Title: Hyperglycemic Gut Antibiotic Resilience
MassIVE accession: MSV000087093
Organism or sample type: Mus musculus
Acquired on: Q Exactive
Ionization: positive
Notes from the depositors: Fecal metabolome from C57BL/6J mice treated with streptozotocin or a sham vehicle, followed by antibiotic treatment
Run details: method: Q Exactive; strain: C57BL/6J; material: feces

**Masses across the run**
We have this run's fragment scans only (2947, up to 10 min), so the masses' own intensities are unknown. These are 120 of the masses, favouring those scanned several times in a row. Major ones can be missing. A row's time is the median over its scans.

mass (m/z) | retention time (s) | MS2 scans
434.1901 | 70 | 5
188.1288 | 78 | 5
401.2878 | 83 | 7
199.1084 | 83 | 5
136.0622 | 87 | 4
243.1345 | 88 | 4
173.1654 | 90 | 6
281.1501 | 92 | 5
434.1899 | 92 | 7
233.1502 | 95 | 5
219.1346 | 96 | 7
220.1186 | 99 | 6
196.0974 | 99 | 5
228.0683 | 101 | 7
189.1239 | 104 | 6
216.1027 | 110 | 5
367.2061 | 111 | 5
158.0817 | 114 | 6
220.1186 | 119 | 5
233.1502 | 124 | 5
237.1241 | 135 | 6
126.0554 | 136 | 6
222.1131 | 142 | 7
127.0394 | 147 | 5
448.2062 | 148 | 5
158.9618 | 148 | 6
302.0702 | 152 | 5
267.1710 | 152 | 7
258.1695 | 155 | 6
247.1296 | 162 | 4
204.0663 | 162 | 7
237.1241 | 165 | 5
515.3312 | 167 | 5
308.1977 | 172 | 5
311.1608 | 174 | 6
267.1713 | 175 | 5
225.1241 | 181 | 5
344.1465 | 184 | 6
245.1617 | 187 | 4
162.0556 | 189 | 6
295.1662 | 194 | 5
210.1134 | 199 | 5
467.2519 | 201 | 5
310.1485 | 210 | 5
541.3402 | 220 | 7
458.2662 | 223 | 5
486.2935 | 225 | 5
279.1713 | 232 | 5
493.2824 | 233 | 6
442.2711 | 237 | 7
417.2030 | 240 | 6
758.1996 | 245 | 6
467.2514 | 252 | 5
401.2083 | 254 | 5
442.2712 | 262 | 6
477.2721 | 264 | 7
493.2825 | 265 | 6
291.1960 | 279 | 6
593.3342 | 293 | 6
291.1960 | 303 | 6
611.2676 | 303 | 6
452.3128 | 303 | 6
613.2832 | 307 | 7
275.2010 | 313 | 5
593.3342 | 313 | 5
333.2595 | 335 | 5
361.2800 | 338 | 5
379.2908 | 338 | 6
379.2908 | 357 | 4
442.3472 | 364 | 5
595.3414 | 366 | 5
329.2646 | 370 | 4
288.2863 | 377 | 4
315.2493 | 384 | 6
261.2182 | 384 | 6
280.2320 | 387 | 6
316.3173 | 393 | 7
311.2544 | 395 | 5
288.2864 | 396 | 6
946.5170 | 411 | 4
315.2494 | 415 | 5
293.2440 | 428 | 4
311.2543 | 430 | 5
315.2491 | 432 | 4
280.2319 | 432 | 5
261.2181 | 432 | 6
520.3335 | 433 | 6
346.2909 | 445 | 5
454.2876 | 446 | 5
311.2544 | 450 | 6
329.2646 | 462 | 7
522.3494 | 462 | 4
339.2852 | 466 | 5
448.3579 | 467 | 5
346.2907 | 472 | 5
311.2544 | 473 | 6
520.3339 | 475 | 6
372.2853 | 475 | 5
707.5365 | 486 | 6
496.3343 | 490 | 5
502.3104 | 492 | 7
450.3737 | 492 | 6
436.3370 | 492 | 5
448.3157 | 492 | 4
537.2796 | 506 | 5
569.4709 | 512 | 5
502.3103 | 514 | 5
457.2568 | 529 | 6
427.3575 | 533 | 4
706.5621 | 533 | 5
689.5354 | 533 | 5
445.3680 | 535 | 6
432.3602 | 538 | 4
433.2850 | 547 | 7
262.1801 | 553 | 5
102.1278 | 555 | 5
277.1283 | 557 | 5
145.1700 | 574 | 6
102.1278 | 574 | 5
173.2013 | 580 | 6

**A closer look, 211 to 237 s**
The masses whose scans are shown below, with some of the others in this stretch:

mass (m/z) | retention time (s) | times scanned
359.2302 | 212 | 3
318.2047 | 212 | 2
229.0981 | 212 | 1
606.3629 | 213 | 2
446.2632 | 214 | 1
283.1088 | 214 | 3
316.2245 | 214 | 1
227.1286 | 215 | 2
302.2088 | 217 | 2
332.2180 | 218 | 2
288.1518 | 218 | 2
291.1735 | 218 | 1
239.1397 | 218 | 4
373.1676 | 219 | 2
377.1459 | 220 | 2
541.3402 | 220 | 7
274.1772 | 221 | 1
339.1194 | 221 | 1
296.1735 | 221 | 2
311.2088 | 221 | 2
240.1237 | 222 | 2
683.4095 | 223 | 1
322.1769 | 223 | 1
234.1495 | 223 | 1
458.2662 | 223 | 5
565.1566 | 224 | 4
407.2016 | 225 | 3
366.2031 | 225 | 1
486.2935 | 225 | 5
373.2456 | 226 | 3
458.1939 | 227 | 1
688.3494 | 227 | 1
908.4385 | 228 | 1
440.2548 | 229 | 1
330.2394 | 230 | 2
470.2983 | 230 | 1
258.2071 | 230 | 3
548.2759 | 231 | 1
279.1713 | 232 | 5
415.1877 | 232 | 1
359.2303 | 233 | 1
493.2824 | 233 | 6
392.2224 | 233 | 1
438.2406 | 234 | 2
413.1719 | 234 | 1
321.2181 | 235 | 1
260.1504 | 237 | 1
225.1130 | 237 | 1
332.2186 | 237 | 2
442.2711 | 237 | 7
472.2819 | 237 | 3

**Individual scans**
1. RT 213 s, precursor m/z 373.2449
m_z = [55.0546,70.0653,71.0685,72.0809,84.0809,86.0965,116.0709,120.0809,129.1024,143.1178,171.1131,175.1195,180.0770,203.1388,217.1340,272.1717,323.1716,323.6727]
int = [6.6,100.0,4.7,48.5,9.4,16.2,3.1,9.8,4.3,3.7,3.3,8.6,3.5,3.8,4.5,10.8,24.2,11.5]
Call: By mass alone: 120.0809 C8H10N+, 86.0965 C5H12N+, 84.0809 C5H10N+, 72.0809 C4H10N+, 70.0653 C4H8N+, 55.0546 C4H7+.

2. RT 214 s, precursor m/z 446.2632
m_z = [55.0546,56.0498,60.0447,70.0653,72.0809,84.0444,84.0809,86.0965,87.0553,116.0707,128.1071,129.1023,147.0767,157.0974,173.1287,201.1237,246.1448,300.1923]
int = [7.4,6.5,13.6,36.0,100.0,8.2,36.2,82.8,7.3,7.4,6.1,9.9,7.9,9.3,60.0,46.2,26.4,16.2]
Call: By mass alone: 173.1287 C8H17N2O2+, 157.0974 C7H13N2O2+, 147.0767 C5H11N2O3+, 129.1023 C6H13N2O+, 128.1071 C7H14NO+, 116.0707 C5H10NO2+, 87.0553 C3H7N2O+, 86.0965 C5H12N+, 84.0809 C5H10N+, 84.0444 C4H6NO+, 72.0809 C4H10N+, 70.0653 C4H8N+, 60.0447 C2H6NO+, 56.0498 C3H6N+, 55.0546 C4H7+. Tentative formulas, best first: C19H36N5O7+ 0.13.

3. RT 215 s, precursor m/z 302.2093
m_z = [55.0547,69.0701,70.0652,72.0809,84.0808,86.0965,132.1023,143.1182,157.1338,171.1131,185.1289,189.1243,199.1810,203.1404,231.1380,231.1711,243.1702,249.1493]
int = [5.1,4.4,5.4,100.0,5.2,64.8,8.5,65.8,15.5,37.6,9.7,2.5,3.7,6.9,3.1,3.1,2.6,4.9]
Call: C14H28N3O4+; most likely C14H27N3O4 as [M+H]+. No structure assigned. (p = 0.97).
Fragment ions:
- 185.1289 C9H17N2O2+
- 171.1131 C8H15N2O2+
- 157.1338 C8H17N2O+
- 143.1182 C7H15N2O+
- 132.1023 C6H14NO2+
- 86.0965 C5H12N+
- 84.0808 C5H10N+
- 72.0809 C4H10N+
- 70.0652 C4H8N+
- 69.0701 C5H9+
- 55.0547 C4H7+
Possible structures for C14H27N3O4 [M+H]+ (probability):
- Ala-Val-Ile, CCC(C)C(NC(=O)C(NC(=O)C(C)N)C(C)C)C(=O)O 0.17
- Ala-Val-Leu, CC(C)CC(NC(=O)C(NC(=O)C(C)N)C(C)C)C(=O)O 0.12
- not listed 0.71

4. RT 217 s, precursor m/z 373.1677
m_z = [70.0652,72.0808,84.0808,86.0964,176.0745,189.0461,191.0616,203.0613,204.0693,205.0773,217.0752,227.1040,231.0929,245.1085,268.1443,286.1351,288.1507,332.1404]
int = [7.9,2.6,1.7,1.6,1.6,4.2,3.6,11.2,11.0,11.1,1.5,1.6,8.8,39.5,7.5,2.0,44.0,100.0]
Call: Best ion formula, uncertain: C19H22FN4O3+. (p = 0.73).
Fragment ions:
- 332.1404 C17H19FN3O3+
- 268.1443 C16H18N3O+
- 205.0773 C11H10FN2O+
- 189.0461 C10H6FN2O+
- 70.0652 C4H8N+

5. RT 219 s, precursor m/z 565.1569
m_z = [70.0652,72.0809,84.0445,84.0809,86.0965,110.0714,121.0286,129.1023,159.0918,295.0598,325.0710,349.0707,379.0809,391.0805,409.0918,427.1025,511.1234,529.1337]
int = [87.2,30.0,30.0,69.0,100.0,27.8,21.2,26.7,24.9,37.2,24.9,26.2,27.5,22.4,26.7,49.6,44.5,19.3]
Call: Neutral losses: 2 H2O to 529.1337, 3 H2O to 511.1234. By mass alone: 159.0918 C10H11N2+, 129.1023 C6H13N2O+, 110.0714 C5H8N3+, 86.0965 C5H12N+, 84.0809 C5H10N+, 84.0445 C4H6NO+, 72.0809 C4H10N+, 70.0652 C4H8N+.

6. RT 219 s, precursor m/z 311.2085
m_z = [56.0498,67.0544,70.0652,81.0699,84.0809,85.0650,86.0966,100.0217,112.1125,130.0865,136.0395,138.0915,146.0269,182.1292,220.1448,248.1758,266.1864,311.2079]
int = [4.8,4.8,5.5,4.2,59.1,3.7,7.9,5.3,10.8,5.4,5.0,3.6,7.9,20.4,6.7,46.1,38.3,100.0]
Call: Neutral losses: CH3NO to 266.1864, C3H9NO2 to 220.1448. Tentative formulas, best first: C15H27N4O3+ 0.55. Under C15H27N4O3+: assigned ions: 266.1864 C14H24N3O2+, 248.1758 C14H22N3O+, 220.1448 C12H18N3O+, 182.1292 C9H16N3O+, 138.0915 C8H12NO+, 136.0395 C7H6NO2+, 130.0865 C6H12NO2+, 112.1125 C7H14N+, 86.0966 C5H12N+, 85.0650 C5H9O+, 84.0809 C5H10N+, 81.0699 C6H9+, 70.0652 C4H8N+, 67.0544 C5H7+, 56.0498 C3H6N+.

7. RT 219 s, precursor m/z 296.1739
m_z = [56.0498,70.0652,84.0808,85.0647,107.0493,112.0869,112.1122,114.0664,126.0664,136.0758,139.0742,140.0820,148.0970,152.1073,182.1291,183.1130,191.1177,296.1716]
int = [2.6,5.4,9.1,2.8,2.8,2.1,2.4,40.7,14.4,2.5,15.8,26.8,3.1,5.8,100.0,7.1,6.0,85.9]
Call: By mass alone: 152.1073 C9H14NO+, 140.0820 C6H10N3O+, 126.0664 C5H8N3O+, 114.0664 C4H8N3O+, 84.0808 C5H10N+, 70.0652 C4H8N+.

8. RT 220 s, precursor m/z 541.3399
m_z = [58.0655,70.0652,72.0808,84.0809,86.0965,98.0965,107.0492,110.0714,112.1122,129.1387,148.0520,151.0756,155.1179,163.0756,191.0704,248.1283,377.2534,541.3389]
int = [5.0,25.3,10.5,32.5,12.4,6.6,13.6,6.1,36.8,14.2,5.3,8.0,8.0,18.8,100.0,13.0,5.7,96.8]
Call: C30H45N4O5+; most likely C30H44N4O5 as [M+H]+. No structure assigned. (p = 0.88).
Fragment ions:
- 541.3389 C30H45N4O5+ (precursor)
- 377.2534 C20H33N4O3+
- 248.1283 C14H18NO3+
- 191.0704 C11H11O3+
- 163.0756 C10H11O2+
- 155.1179 C8H15N2O+
- 151.0756 C9H11O2+
- 129.1387 C7H17N2+
- 112.1122 C7H14N+
- 110.0714 C5H8N3+
- 107.0492 C7H7O+
- 98.0965 C6H12N+
- 86.0965 C5H12N+
- 84.0809 C5H10N+
- 72.0808 C4H10N+
- 70.0652 C4H8N+
- 58.0655 C3H8N+
Possible structures for C30H44N4O5 [M+H]+ (probability):
- COc1ccc(C=CC(=O)NCCCNCCCCNCCCNC(=O)CCc2ccc(O)cc2)cc1OC (in silico) 0.06
- COc1ccc(C=CC(=O)NCCCNCCCCN(CCCN)C(=O)CCc2ccc(O)cc2)cc1OC (in silico) 0.04
- not listed 0.90

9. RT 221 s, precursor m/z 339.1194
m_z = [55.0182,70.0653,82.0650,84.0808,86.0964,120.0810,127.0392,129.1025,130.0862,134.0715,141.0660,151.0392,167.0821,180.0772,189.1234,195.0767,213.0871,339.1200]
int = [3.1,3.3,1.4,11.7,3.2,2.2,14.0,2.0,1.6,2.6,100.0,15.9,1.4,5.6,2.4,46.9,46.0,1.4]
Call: Tentative formulas, best first: C15H19N2O7+ 0.76. Top candidate: [M+H]+ of C15H18N2O7. Under C15H19N2O7+: assigned product ions: 213.0871 C9H13N2O4+, 195.0767 C9H11N2O3+, 151.0392 C8H7O3+, 141.0660 C6H9N2O2+, 127.0392 C6H7O3+, 84.0808 C5H10N+.

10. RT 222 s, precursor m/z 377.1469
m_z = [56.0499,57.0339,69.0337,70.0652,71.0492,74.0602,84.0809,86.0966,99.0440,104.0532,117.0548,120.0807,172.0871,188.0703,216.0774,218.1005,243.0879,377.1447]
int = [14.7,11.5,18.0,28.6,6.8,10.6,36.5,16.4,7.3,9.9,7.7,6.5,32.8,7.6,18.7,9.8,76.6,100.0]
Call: [M+H]+ of C17H20N4O6, probably Riboflavin, Cc1cc2nc3c(=O)[nH]c(=O)nc-3n(CC(O)C(O)C(O)CO)c2cc1C. (p = 0.86).
Fragment ions:
- 377.1447 C17H21N4O6+ (precursor)
- 243.0879 C12H11N4O2+ (*n1c2nc(=O)[nH]c(=O)c-2nc2cc(C)c(C)cc21)
- 216.0774 C11H10N3O2+
- 188.0703 C11H10NO2+
- 172.0871 C10H10N3+
- 120.0807 C8H10N+
- 117.0548 C5H9O3+
- 99.0440 C5H7O2+
- 86.0966 C5H12N+
- 84.0809 C5H10N+
- 74.0602 C3H8NO+
- 71.0492 C4H7O+
- 70.0652 C4H8N+
- 69.0337 C4H5O+
- 57.0339 C3H5O+
- 56.0499 C3H6N+
Possible structures for C17H20N4O6 [M+H]+ (probability):
- Riboflavin, Cc1cc2nc3c(=O)[nH]c(=O)nc-3n(CC(O)C(O)C(O)CO)c2cc1C 0.86
- not listed 0.14

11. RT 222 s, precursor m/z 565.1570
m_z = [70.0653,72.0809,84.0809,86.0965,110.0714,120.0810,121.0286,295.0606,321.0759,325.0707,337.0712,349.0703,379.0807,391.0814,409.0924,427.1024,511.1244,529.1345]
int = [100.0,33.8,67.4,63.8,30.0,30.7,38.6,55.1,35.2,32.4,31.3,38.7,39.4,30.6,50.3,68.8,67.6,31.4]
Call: Neutral losses: 2 H2O to 529.1345, 3 H2O to 511.1244. By mass alone: 120.0810 C8H10N+, 110.0714 C5H8N3+, 86.0965 C5H12N+, 84.0809 C5H10N+, 72.0809 C4H10N+, 70.0653 C4H8N+. Tentative formulas, best first: C27H25N4O10+ 0.09.

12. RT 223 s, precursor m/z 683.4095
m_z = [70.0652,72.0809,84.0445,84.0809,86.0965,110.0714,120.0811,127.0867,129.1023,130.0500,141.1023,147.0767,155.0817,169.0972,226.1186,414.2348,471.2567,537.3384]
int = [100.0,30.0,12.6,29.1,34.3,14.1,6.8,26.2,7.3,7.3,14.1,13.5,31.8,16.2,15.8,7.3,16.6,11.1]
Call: By mass alone: 169.0972 C8H13N2O2+, 155.0817 C7H11N2O2+, 147.0767 C5H11N2O3+, 141.1023 C7H13N2O+, 130.0500 C5H8NO3+, 129.1023 C6H13N2O+, 127.0867 C6H11N2O+, 120.0811 C8H10N+, 110.0714 C5H8N3+, 86.0965 C5H12N+, 84.0809 C5H10N+, 84.0445 C4H6NO+, 72.0809 C4H10N+, 70.0652 C4H8N+.

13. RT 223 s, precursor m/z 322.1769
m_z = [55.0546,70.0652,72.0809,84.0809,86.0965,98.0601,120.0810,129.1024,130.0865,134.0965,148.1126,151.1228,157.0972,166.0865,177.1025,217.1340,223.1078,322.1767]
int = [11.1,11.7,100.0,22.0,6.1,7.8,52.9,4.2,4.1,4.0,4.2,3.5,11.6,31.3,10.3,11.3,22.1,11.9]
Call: [M+H]+ of C16H23N3O4; a weak lead is Val-Gly-Phe, CC(C)C(N)C(=O)NCC(=O)NC(Cc1ccccc1)C(=O)O or something close to it. (p = 0.62). Likely class: Polypeptides.
Fragment ions:
- 322.1767 C16H24N3O4+ (precursor)
- 223.1078 C11H15N2O3+
- 217.1340 C13H17N2O+
- 177.1025 C10H13N2O+
- 166.0865 C9H12NO2+
- 157.0972 C7H13N2O2+
- 148.1126 C10H14N+
- 134.0965 C9H12N+
- 130.0865 C6H12NO2+
- 129.1024 C6H13N2O+
- 120.0810 C8H10N+
- 98.0601 C5H8NO+
- 86.0965 C5H12N+
- 84.0809 C5H10N+
- 72.0809 C4H10N+
- 70.0652 C4H8N+
- 55.0546 C4H7+

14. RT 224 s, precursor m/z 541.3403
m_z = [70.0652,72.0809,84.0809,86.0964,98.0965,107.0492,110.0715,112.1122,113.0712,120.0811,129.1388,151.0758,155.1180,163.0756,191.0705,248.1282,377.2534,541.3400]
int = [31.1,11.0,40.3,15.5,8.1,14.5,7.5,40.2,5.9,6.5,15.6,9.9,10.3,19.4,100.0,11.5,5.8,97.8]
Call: C30H45N4O5+; most likely C30H44N4O5 as [M+H]+. No structure assigned. (p = 0.88).
Fragment ions:
- 541.3400 C30H45N4O5+ (precursor)
- 377.2534 C20H33N4O3+
- 248.1282 C14H18NO3+
- 191.0705 C11H11O3+
- 163.0756 C10H11O2+
- 155.1180 C8H15N2O+
- 151.0758 C9H11O2+
- 129.1388 C7H17N2+
- 120.0811 C8H10N+
- 113.0712 C5H9N2O+
- 112.1122 C7H14N+
- 110.0715 C5H8N3+
- 107.0492 C7H7O+
- 98.0965 C6H12N+
- 86.0964 C5H12N+
- 84.0809 C5H10N+
- 72.0809 C4H10N+
- 70.0652 C4H8N+
Possible structures for C30H44N4O5 [M+H]+ (probability):
- COc1ccc(C=CC(=O)NCCCNCCCCNCCCNC(=O)CCc2ccc(O)cc2)cc1OC (in silico) 0.06
- COc1ccc(C=CC(=O)NCCCNCCCCN(CCCN)C(=O)CCc2ccc(O)cc2)cc1OC (in silico) 0.04
- not listed 0.90

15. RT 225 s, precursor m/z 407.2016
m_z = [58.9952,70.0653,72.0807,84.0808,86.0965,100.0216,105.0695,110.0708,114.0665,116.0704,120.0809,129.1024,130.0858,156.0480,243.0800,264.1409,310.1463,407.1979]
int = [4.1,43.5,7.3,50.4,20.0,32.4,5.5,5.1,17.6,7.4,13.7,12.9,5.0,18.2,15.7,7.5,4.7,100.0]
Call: By mass alone: 129.1024 C6H13N2O+, 120.0809 C8H10N+, 116.0704 C5H10NO2+, 110.0708 C5H8N3+, 105.0695 C8H9+, 86.0965 C5H12N+, 84.0808 C5H10N+, 72.0807 C4H10N+, 70.0653 C4H8N+. Tentative formulas, best first: C21H31N2O4S+ 0.11.

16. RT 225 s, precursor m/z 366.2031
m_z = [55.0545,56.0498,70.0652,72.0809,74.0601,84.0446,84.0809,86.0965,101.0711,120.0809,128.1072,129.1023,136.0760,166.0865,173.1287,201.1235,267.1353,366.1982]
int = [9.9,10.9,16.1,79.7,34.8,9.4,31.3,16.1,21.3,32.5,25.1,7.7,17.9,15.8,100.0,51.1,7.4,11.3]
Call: C18H28N3O5+; most likely C18H27N3O5 as [M+H]+. No structure assigned. (p = 0.99). Likely class: Polypeptides.
Fragment ions:
- 267.1353 C13H19N2O4+
- 201.1235 C9H17N2O3+
- 173.1287 C8H17N2O2+
- 166.0865 C9H12NO2+
- 136.0760 C8H10NO+
- 129.1023 C6H13N2O+
- 128.1072 C7H14NO+
- 120.0809 C8H10N+
- 101.0711 C4H9N2O+
- 86.0965 C5H12N+
- 84.0809 C5H10N+
- 84.0446 C4H6NO+
- 74.0601 C3H8NO+
- 72.0809 C4H10N+
- 70.0652 C4H8N+
- 56.0498 C3H6N+
- 55.0545 C4H7+
Possible structures for C18H27N3O5 [M+H]+ (probability):
- Val-Thr-Phe, CC(C)C(N)C(=O)NC(C(=O)NC(Cc1ccccc1)C(=O)O)C(C)O 0.26
- Thr-Val-Phe, CC(C)C(NC(=O)C(N)C(C)O)C(=O)NC(Cc1ccccc1)C(=O)O 0.08
- not listed 0.66

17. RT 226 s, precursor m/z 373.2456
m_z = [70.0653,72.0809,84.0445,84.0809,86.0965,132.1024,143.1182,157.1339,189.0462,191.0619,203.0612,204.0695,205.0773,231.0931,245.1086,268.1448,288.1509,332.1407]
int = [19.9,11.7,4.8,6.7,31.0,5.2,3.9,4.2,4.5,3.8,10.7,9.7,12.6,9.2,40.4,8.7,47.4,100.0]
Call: Best ion formula, uncertain: C17H33N4O5+. The call may need more than this one scan. Much of the strong signal is not assigned to this ion.

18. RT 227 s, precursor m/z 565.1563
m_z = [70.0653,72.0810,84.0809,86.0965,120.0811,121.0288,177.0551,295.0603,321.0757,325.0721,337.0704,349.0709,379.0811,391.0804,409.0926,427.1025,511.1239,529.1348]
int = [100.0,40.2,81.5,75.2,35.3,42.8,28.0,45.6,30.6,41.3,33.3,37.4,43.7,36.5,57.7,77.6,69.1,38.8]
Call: Neutral losses: 2 H2O to 529.1348, 3 H2O to 511.1239. By mass alone: 120.0811 C8H10N+, 86.0965 C5H12N+, 84.0809 C5H10N+, 72.0810 C4H10N+, 70.0653 C4H8N+.

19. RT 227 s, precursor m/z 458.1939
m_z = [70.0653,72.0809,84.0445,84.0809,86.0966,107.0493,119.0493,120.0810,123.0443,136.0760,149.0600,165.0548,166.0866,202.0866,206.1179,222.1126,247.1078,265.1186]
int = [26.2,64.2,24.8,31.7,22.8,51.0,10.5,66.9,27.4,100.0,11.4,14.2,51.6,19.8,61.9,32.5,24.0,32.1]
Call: By mass alone: 136.0760 C8H10NO+, 123.0443 C7H7O2+, 120.0810 C8H10N+, 107.0493 C7H7O+, 86.0966 C5H12N+, 84.0809 C5H10N+, 84.0445 C4H6NO+, 72.0809 C4H10N+, 70.0653 C4H8N+. Tentative formulas, best first: C23H28N3O7+ 0.29.

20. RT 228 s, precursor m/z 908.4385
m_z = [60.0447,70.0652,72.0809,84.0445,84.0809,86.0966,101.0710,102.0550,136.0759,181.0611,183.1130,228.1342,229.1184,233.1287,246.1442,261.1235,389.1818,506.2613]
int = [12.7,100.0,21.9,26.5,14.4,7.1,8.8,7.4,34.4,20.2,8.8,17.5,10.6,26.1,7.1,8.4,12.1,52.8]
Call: Best ion formula, uncertain: C40H62N9O15+. (p = 0.57).
Fragment ions:
- 261.1235 C14H17N2O3+
- 246.1442 C10H20N3O4+
- 233.1287 C13H17N2O2+
- 229.1184 C10H17N2O4+
- 228.1342 C10H18N3O3+
- 183.1130 C9H15N2O2+
- 181.0611 C8H9N2O3+
- 136.0759 C8H10NO+
- 102.0550 C4H8NO2+
- 101.0710 C4H9N2O+
- 86.0966 C5H12N+
- 84.0809 C5H10N+
- 84.0445 C4H6NO+
- 72.0809 C4H10N+
- 70.0652 C4H8N+
- 60.0447 C2H6NO+

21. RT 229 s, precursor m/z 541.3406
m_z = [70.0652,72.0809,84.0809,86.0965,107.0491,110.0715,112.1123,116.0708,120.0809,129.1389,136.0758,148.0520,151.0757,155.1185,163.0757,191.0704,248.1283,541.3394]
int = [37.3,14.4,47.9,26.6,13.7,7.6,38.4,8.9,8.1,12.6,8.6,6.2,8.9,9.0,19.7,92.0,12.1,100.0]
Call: C30H45N4O5+; most likely C30H44N4O5 as [M+H]+. No structure assigned. (p = 0.87).
Fragment ions:
- 541.3394 C30H45N4O5+ (precursor)
- 248.1283 C14H18NO3+
- 191.0704 C11H11O3+
- 163.0757 C10H11O2+
- 155.1185 C8H15N2O+
- 151.0757 C9H11O2+
- 136.0758 C8H10NO+
- 129.1389 C7H17N2+
- 120.0809 C8H10N+
- 116.0708 C5H10NO2+
- 112.1123 C7H14N+
- 110.0715 C5H8N3+
- 107.0491 C7H7O+
- 86.0965 C5H12N+
- 84.0809 C5H10N+
- 72.0809 C4H10N+
- 70.0652 C4H8N+
Possible structures for C30H44N4O5 [M+H]+ (probability):
- COc1ccc(C=CC(=O)NCCCNCCCCNCCCNC(=O)CCc2ccc(O)cc2)cc1OC (in silico) 0.06
- COc1ccc(C=CC(=O)NCCCNCCCCN(CCCN)C(=O)CCc2ccc(O)cc2)cc1OC (in silico) 0.04
- not listed 0.90

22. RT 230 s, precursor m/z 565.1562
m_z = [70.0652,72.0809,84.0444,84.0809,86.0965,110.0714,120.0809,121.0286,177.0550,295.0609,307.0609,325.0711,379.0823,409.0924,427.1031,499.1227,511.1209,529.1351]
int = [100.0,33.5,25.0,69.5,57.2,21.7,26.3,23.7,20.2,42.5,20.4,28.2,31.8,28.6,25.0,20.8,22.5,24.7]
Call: Neutral losses: 2 H2O to 529.1351. By mass alone: 120.0809 C8H10N+, 110.0714 C5H8N3+, 86.0965 C5H12N+, 84.0809 C5H10N+, 84.0444 C4H6NO+, 72.0809 C4H10N+, 70.0652 C4H8N+.

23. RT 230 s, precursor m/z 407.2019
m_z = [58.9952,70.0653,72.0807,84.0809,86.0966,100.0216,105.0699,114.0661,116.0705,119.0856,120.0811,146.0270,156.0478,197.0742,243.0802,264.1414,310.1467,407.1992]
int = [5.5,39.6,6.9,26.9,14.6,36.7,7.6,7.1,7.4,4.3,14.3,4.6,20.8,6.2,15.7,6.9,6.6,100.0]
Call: By mass alone: 120.0811 C8H10N+, 119.0856 C9H11+, 116.0705 C5H10NO2+, 114.0661 C4H8N3O+, 105.0699 C8H9+, 86.0966 C5H12N+, 84.0809 C5H10N+, 72.0807 C4H10N+, 70.0653 C4H8N+. Tentative formulas, best first: C21H31N2O4S+ 0.18.

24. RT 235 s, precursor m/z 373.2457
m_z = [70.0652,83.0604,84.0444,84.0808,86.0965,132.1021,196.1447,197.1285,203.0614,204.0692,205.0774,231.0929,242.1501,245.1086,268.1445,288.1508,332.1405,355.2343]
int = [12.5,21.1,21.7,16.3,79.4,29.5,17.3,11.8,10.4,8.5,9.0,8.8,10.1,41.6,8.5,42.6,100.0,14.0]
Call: C17H33N4O5+; most likely C17H32N4O5 as [M+H]+. No structure assigned. This scan alone may not settle the call. (p = 0.88).
Fragment ions:
- 355.2343 C17H31N4O4+
- 242.1501 C11H20N3O3+
- 197.1285 C10H17N2O2+
- 196.1447 C10H18N3O+
- 132.1021 C6H14NO2+
- 86.0965 C5H12N+
- 84.0808 C5H10N+
- 84.0444 C4H6NO+
- 83.0604 C4H7N2+
- 70.0652 C4H8N+

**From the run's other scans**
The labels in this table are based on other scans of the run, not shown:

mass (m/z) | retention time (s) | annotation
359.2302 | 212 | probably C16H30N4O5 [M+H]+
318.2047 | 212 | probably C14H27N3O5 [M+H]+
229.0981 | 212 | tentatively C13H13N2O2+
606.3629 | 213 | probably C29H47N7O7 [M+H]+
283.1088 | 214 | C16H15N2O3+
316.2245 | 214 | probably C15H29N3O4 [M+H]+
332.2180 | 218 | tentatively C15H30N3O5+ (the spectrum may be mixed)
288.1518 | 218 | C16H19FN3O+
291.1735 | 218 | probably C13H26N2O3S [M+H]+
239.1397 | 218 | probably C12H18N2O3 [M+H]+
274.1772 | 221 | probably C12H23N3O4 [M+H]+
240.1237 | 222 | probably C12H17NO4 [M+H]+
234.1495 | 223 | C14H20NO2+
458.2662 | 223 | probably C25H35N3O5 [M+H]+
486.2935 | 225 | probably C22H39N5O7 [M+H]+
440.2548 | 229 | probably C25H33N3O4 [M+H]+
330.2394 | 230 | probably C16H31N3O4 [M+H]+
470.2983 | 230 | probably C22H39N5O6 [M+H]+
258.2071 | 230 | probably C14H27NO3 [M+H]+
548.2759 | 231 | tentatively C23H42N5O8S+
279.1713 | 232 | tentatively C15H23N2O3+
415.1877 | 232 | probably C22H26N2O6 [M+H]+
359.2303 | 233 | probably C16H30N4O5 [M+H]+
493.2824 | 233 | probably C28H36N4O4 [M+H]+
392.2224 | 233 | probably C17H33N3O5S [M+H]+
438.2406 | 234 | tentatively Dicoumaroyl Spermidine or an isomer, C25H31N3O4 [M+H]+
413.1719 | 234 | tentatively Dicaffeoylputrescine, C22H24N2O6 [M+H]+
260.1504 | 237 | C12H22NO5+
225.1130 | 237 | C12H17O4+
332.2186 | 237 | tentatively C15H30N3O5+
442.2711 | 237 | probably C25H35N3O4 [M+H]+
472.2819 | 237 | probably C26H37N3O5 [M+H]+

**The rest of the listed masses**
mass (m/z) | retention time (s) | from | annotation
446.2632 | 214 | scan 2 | unlabelled
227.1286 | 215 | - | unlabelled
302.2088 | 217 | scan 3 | probably C14H27N3O4 [M+H]+
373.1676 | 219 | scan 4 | tentatively C19H22FN4O3+
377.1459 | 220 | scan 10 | likely Riboflavin, C17H20N4O6 [M+H]+
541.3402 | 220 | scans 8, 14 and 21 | probably C30H44N4O5 [M+H]+
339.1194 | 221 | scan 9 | unlabelled
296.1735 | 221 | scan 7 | unlabelled
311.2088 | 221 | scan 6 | unlabelled
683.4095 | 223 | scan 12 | unlabelled
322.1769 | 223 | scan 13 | tentatively Val-Gly-Phe or an isomer, C16H23N3O4 [M+H]+
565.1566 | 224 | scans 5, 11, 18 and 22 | unlabelled
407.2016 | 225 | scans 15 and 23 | unlabelled
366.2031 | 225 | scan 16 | probably C18H27N3O5 [M+H]+
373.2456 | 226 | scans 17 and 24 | probably C17H32N4O5 [M+H]+
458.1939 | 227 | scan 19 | unlabelled
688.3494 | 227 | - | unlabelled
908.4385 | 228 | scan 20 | tentatively C40H62N9O15+
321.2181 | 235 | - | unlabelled